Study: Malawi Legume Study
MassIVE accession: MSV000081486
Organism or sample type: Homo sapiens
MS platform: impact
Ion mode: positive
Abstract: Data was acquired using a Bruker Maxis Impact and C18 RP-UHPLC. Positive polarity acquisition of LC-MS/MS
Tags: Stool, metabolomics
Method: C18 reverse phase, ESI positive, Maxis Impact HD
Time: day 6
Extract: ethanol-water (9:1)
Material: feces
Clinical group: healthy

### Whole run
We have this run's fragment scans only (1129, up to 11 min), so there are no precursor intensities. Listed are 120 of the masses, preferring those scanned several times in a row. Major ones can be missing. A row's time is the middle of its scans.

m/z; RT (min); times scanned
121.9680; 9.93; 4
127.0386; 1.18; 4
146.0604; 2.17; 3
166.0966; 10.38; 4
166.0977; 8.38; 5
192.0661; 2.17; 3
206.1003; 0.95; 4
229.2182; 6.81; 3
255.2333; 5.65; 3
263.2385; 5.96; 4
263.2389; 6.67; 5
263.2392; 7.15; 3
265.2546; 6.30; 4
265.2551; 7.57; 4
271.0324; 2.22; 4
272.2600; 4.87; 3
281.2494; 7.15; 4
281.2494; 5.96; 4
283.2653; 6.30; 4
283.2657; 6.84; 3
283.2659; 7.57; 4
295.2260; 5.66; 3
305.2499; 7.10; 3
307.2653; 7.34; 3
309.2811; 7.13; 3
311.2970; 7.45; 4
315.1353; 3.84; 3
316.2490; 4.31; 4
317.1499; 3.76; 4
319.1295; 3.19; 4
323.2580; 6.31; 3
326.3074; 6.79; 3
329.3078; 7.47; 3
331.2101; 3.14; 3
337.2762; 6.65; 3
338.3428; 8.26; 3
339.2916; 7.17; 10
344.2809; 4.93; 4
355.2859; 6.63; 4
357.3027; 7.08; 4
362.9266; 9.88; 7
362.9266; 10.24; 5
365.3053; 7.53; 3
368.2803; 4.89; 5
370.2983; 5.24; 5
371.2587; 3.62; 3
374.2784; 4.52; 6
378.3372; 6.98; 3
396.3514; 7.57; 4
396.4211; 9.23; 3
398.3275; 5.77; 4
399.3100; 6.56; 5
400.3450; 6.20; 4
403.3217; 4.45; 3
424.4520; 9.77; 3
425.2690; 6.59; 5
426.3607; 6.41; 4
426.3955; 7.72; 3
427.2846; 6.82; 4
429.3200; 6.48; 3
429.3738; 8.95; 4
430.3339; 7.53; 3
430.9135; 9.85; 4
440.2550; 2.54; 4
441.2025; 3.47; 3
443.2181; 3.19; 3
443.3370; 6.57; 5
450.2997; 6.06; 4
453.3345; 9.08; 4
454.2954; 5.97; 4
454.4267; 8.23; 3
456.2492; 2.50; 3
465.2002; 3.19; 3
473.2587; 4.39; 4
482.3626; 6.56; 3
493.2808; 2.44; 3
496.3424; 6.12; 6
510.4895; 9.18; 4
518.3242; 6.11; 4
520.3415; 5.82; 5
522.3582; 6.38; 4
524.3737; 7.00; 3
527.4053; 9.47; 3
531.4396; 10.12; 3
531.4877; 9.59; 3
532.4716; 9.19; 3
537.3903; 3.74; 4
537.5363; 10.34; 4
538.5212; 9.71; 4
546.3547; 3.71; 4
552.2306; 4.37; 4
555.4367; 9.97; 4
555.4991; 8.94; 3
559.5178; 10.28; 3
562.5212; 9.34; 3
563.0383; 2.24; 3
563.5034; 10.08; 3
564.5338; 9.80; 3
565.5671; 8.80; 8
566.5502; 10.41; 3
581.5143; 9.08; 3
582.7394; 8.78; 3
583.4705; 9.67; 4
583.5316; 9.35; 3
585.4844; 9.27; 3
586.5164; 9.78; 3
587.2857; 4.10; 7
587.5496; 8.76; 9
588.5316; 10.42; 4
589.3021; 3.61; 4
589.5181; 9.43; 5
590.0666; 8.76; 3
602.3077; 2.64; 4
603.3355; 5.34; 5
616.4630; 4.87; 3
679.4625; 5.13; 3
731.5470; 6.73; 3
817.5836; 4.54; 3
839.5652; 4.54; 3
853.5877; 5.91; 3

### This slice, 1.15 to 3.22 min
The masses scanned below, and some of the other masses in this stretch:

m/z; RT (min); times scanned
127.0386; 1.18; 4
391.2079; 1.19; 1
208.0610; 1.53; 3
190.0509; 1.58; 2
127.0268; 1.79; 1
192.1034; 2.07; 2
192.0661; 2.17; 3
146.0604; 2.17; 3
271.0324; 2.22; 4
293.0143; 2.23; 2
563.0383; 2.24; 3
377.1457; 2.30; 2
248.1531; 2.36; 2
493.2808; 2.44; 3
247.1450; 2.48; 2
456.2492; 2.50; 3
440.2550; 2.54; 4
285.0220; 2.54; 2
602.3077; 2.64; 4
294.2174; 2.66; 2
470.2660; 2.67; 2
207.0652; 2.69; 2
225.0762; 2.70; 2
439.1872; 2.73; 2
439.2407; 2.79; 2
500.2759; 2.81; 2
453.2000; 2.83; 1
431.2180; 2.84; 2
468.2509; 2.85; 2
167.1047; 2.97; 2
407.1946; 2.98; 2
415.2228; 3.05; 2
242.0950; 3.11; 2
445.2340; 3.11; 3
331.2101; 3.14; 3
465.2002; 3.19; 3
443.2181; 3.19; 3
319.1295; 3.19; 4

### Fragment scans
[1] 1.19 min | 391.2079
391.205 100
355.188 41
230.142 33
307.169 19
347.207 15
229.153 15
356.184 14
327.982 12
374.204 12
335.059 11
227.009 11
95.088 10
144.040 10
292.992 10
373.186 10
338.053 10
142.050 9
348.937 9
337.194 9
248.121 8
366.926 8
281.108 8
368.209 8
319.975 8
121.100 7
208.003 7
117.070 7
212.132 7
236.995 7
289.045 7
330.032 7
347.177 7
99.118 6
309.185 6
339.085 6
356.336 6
Neutral losses: 2 H2O to 355.188, C6H10O5 to 229.153. Small ions: 99.118 C7H15+.

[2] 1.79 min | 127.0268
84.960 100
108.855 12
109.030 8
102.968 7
Reads as inorganic or metal-containing ion.

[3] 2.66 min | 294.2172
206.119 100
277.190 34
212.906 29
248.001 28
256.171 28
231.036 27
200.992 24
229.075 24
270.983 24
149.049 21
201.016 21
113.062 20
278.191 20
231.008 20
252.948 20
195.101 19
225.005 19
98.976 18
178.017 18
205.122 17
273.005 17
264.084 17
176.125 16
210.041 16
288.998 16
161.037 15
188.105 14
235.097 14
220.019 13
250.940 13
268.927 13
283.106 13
Ion formula C16H28N3O2+; adduct and structure open. A better scan would help confirm this.

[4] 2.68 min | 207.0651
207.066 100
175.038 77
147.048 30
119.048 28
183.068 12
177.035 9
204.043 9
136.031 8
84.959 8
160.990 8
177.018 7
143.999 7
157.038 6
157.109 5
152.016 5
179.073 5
Ion formula C11H11O4+; adduct and structure open. A better scan would help confirm this.

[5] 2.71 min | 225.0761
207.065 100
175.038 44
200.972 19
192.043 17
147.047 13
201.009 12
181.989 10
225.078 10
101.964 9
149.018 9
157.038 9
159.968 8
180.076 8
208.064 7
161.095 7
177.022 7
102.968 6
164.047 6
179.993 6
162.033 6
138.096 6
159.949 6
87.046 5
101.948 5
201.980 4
Tentatively Sinapic acid, COc1cc(C=CC(=O)O)cc(OC)c1O or a related isomer (C11H12O5, [M+H]+).
Possible structures for C11H12O5 [M+H]+ (probability):
- 0.34 Sinapic acid, COc1cc(C=CC(=O)O)cc(OC)c1O
- 0.05 3-(3-hydroxy-4,5-dimethoxyphenyl)prop-2-enoic acid, COc1cc(C=CC(=O)O)cc(O)c1OC
- 0.04 4-hydroxy-3-(1-hydroxycyclopropyl)-5-methoxybenzoic acid, COc1cc(C(=O)O)cc(C2(O)CC2)c1O
- 0.57 not listed
Peak assignments:
- m/z 225.078 C11H13O5+ precursor
- m/z 207.065 C11H11O4+
- m/z 87.046 C4H7O2+

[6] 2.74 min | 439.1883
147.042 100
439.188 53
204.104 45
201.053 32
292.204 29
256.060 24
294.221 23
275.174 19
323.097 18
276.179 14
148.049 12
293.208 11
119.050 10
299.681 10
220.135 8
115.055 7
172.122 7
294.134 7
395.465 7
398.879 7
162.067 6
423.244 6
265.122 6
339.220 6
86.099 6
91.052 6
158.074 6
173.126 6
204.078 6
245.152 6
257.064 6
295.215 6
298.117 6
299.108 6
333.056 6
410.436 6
Likely formula C24H26N2O6 ([M+H]+, ion C24H27N2O6+). A better scan would help confirm this.
Peak assignments:
- m/z 439.188 C24H27N2O6+ precursor
- m/z 299.108 C21H15O2+
- m/z 294.134 C15H20NO5+
- m/z 276.179 C20H22N+
- m/z 256.060 C14H10NO4+
- m/z 220.135 C13H18NO2+
- m/z 204.104 C12H14NO2+
- m/z 201.053 C7H9N2O5+
- m/z 147.042 C4H7N2O4+
- m/z 119.050 C8H7O+
- m/z 115.055 C9H7+
- m/z 91.052 C2H7N2O2+

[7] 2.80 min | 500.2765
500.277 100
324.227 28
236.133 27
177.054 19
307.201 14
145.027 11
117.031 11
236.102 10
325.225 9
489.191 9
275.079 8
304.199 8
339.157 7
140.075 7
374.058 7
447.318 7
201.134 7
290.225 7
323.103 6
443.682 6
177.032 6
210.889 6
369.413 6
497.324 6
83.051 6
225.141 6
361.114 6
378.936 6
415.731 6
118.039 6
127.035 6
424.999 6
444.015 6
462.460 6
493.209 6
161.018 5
Tentative composition C27H38N3O6+.

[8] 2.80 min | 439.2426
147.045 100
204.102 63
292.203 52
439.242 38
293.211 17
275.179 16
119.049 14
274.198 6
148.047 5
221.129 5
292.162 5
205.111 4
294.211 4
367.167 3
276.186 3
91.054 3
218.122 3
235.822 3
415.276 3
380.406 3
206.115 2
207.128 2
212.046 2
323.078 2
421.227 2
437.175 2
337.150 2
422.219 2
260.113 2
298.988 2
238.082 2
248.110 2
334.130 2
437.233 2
Tentative composition C25H32N3O4+. What was isolated is the M+1 isotope of that ion.

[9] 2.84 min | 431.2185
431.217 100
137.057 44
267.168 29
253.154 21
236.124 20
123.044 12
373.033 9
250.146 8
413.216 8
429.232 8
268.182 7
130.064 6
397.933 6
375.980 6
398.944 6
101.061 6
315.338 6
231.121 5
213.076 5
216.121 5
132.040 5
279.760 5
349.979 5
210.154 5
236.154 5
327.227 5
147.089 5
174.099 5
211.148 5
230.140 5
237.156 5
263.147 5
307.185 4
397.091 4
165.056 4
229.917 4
Tentative composition C23H31N2O6+. A better scan would help confirm this.
Peak assignments:
- m/z 431.217 C23H31N2O6+ precursor
- m/z 307.185 C20H23N2O+
- m/z 250.146 C14H20NO3+
- m/z 230.140 C11H20NO4+
- m/z 213.076 C10H13O5+
- m/z 211.148 C16H19+
- m/z 165.056 C9H9O3+
- m/z 137.057 C3H9N2O4+
- m/z 123.044 C7H7O2+
- m/z 101.061 C5H9O2+

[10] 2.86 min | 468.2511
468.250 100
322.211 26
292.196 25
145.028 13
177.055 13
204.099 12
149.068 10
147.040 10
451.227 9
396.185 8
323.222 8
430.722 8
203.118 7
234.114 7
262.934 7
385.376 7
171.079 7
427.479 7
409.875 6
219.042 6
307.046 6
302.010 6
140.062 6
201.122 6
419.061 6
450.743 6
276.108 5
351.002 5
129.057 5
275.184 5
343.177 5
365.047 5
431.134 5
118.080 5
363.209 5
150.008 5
Tentative composition C26H34N3O5+.
Possible structures for C26H33N3O5 [M+H]+ (probability):
- 0.08 COc1cc(C=CC(=O)NCCCN(CCCCN)C(=O)C=Cc2ccc(O)cc2)ccc1O
- 0.07 COc1cc(C=CC(=O)NCCCCN(CCCN)C(=O)C=Cc2ccc(O)cc2)ccc1O
- 0.05 COc1cc(C=CC(=O)NCCCCNCCCNC(=O)C=Cc2ccc(O)cc2)ccc1O
- 0.80 not listed
Peak assignments:
- m/z 468.250 C26H34N3O5+ precursor
- m/z 451.227 C26H31N2O5+
- m/z 396.185 C23H26NO5+
- m/z 363.209 C23H27N2O2+
- m/z 322.211 C17H28N3O3+
- m/z 275.184 C21H23+
- m/z 234.114 C13H16NO3+
- m/z 219.042 C10H7N2O4+
- m/z 204.099 C7H14N3O4+
- m/z 203.118 C12H15N2O+
- m/z 177.055 C10H9O3+
- m/z 171.079 C7H11N2O3+
- m/z 147.040 C4H7N2O4+

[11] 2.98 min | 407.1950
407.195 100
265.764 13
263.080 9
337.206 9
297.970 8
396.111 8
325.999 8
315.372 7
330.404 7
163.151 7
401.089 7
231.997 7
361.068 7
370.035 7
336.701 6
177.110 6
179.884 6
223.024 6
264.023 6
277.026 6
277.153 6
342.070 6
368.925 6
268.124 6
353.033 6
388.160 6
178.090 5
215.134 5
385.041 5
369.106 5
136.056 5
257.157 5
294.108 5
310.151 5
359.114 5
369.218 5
Tentative composition C22H28N2NaO4+. Another ion of the same compound would help confirm this.

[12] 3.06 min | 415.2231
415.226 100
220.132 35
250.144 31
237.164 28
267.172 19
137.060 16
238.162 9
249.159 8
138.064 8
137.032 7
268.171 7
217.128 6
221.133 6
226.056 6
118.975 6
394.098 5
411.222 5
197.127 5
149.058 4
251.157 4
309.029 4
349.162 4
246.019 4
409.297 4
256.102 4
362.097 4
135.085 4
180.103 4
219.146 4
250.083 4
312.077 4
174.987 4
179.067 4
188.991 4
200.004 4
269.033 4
Likely formula C23H30N2O5 ([M+H]+, ion C23H31N2O5+). Likely class: Phenols. A better scan would help confirm this.
Possible structures for C23H30N2O5 [M+H]+ (probability):
- 0.18 COc1cc(CCC(=O)NCCCCNC(=O)CCc2ccc(O)cc2)ccc1O (in silico)
- 0.82 not listed
Peak assignments:
- m/z 415.226 C23H31N2O5+ precursor
- m/z 268.171 C18H22NO+
- m/z 267.172 C14H23N2O3+
- m/z 251.157 C17H19N2+
- m/z 250.144 C14H20NO3+
- m/z 238.162 C17H20N+
- m/z 237.164 C18H21+
- m/z 180.103 C10H14NO2+
- m/z 179.067 C5H11N2O5+
- m/z 149.058 C4H9N2O4+
- m/z 137.060 C8H9O2+

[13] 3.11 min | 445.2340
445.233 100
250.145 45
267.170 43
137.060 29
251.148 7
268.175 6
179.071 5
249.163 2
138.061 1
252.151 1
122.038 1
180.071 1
Tentatively JBIR-94, COc1cc(CCC(=O)NCCCCNC(=O)CCc2ccc(O)c(OC)c2)ccc1O (C24H32N2O6, [M+H]+). Likely class: Phenols.
Possible structures for C24H32N2O6 [M+H]+ (probability):
- 0.67 JBIR-94, COc1cc(CCC(=O)NCCCCNC(=O)CCc2ccc(O)c(OC)c2)ccc1O
- 0.33 not listed
Peak assignments:
- m/z 445.233 C24H33N2O6+ precursor
- m/z 267.170 C14H23N2O3+
- m/z 250.145 C14H20NO3+
- m/z 179.071 C10H11O3+
- m/z 137.060 C8H9O2+

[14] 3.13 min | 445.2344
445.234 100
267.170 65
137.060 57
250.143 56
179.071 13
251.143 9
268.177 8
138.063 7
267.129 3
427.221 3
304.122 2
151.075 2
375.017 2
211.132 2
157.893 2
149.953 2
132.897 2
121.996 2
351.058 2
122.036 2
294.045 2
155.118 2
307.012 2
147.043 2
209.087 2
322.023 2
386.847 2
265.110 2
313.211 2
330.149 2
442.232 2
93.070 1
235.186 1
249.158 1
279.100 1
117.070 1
Tentatively JBIR-94, COc1cc(CCC(=O)NCCCCNC(=O)CCc2ccc(O)c(OC)c2)ccc1O (C24H32N2O6, [M+H]+). Likely class: Phenols.
Possible structures for C24H32N2O6 [M+H]+ (probability):
- 0.64 JBIR-94, COc1cc(CCC(=O)NCCCCNC(=O)CCc2ccc(O)c(OC)c2)ccc1O
- 0.36 not listed
Peak assignments:
- m/z 445.234 C24H33N2O6+ precursor
- m/z 427.221 C24H31N2O5+
- m/z 268.177 C11H26NO6+
- m/z 267.170 C14H23N2O3+
- m/z 250.143 C14H20NO3+
- m/z 179.071 C10H11O3+
- m/z 137.060 C8H9O2+

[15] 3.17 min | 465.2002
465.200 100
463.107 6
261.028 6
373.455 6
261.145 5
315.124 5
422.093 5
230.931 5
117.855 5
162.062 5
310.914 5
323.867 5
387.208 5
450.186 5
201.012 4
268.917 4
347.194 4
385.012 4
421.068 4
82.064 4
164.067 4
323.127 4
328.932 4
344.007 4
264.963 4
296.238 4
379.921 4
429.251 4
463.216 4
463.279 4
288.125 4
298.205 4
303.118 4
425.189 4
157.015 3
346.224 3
Tentative composition C24H30N2NaO6+. Another ion of the same compound would help confirm this.

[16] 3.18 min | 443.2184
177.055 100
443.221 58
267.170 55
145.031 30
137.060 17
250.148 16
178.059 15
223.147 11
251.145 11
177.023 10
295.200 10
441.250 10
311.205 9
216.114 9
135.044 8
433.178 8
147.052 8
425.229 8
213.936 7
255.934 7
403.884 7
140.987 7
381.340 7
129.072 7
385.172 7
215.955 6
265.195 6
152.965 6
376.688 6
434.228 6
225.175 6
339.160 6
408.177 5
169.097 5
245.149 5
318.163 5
Tentative composition C24H31N2O6+.
Peak assignments:
- m/z 443.221 C24H31N2O6+ precursor
- m/z 311.205 C21H27O2+
- m/z 267.170 C14H23N2O3+
- m/z 251.145 C18H19O+
- m/z 245.149 C11H21N2O4+
- m/z 177.055 C10H9O3+
- m/z 169.097 C8H13N2O2+
- m/z 145.031 C9H5O2+
- m/z 137.060 C8H9O2+
- m/z 135.044 C8H7O2+
- m/z 129.072 C10H9+

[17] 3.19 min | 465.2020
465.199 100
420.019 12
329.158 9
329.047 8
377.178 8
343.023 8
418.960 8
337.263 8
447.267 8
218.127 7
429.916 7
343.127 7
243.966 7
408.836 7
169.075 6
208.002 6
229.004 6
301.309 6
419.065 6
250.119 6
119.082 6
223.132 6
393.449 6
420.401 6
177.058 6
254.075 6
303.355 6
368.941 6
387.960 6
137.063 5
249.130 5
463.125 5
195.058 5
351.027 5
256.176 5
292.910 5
Tentative composition C24H30N2NaO6+. Another ion of the same compound would help confirm this.

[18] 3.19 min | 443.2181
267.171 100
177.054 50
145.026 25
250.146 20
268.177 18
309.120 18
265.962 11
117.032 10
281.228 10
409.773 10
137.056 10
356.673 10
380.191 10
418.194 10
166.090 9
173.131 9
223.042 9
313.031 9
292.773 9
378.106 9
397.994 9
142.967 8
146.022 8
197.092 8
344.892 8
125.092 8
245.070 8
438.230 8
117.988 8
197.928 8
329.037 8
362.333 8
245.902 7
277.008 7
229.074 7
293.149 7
Tentative composition C24H31N2O6+.
Peak assignments:
- m/z 380.191 C23H26NO4+
- m/z 293.149 C15H21N2O4+
- m/z 281.228 C21H29+
- m/z 267.171 C14H23N2O3+
- m/z 250.146 C14H20NO3+
- m/z 229.074 C10H13O6+
- m/z 197.092 C9H13N2O3+
- m/z 177.054 C10H9O3+
- m/z 173.131 C8H17N2O2+
- m/z 145.026 C4H5N2O4+
- m/z 137.056 C3H9N2O4+
- m/z 117.032 C3H5N2O3+

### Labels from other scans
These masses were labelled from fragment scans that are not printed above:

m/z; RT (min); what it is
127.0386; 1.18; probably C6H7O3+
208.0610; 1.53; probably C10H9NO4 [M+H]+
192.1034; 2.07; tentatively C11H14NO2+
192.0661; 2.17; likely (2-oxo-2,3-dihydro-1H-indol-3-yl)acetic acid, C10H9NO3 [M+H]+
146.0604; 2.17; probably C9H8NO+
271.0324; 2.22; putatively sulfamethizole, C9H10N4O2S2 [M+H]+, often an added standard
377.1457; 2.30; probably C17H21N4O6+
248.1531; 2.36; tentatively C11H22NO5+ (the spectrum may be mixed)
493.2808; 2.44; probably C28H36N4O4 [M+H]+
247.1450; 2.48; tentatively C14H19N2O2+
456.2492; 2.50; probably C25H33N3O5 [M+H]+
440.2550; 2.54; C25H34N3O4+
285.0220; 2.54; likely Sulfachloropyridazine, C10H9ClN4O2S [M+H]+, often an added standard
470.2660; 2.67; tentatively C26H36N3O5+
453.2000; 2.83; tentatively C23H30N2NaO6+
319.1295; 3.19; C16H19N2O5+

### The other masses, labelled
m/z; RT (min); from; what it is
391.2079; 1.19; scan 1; no label
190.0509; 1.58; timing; probably [M+H-H2O]+ of the molecule that gives 208.0610 (C10H9NO4)
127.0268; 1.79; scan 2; probably an inorganic or metal-containing ion
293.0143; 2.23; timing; probably [M+Na]+ of the molecule that gives 271.0324 (putatively sulfamethizole), often an added standard
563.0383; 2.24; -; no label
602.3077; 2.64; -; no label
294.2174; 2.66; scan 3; probably C16H28N3O2+
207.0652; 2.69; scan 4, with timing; probably [M+H-H2O]+ of the molecule that gives 225.0762 (tentatively Sinapic acid or an isomer)
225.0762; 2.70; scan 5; tentatively Sinapic acid or an isomer, C11H12O5 [M+H]+
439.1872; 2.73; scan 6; probably C24H26N2O6 [M+H]+
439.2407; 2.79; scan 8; perhaps an isotope peak of C25H32N3O4+
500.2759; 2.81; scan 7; tentatively C27H38N3O6+
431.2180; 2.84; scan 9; tentatively C23H31N2O6+
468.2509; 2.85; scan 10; tentatively C26H34N3O5+
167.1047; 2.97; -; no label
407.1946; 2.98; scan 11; tentatively C22H28N2NaO4+
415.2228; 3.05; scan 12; probably C23H30N2O5 [M+H]+
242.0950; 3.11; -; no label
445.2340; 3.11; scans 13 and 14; tentatively JBIR-94, C24H32N2O6 [M+H]+
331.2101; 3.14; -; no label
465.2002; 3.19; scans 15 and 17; tentatively C24H30N2NaO6+
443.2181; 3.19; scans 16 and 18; tentatively C24H31N2O6+

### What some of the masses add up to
- At 1.53 min, 2 masses probably come from one molecule, C10H9NO4: 208.0610 [M+H]+ and 190.0509 [M+H-H2O]+.
- At 2.22 min, 2 masses probably come from one molecule, putatively sulfamethizole (C9H10N4O2S2), often an added standard: 271.0324 [M+H]+ and 293.0143 [M+Na]+.
- At 2.70 min, 2 masses probably come from one molecule, tentatively Sinapic acid or an isomer (C11H12O5): 225.0762 [M+H]+ and 207.0652 [M+H-H2O]+.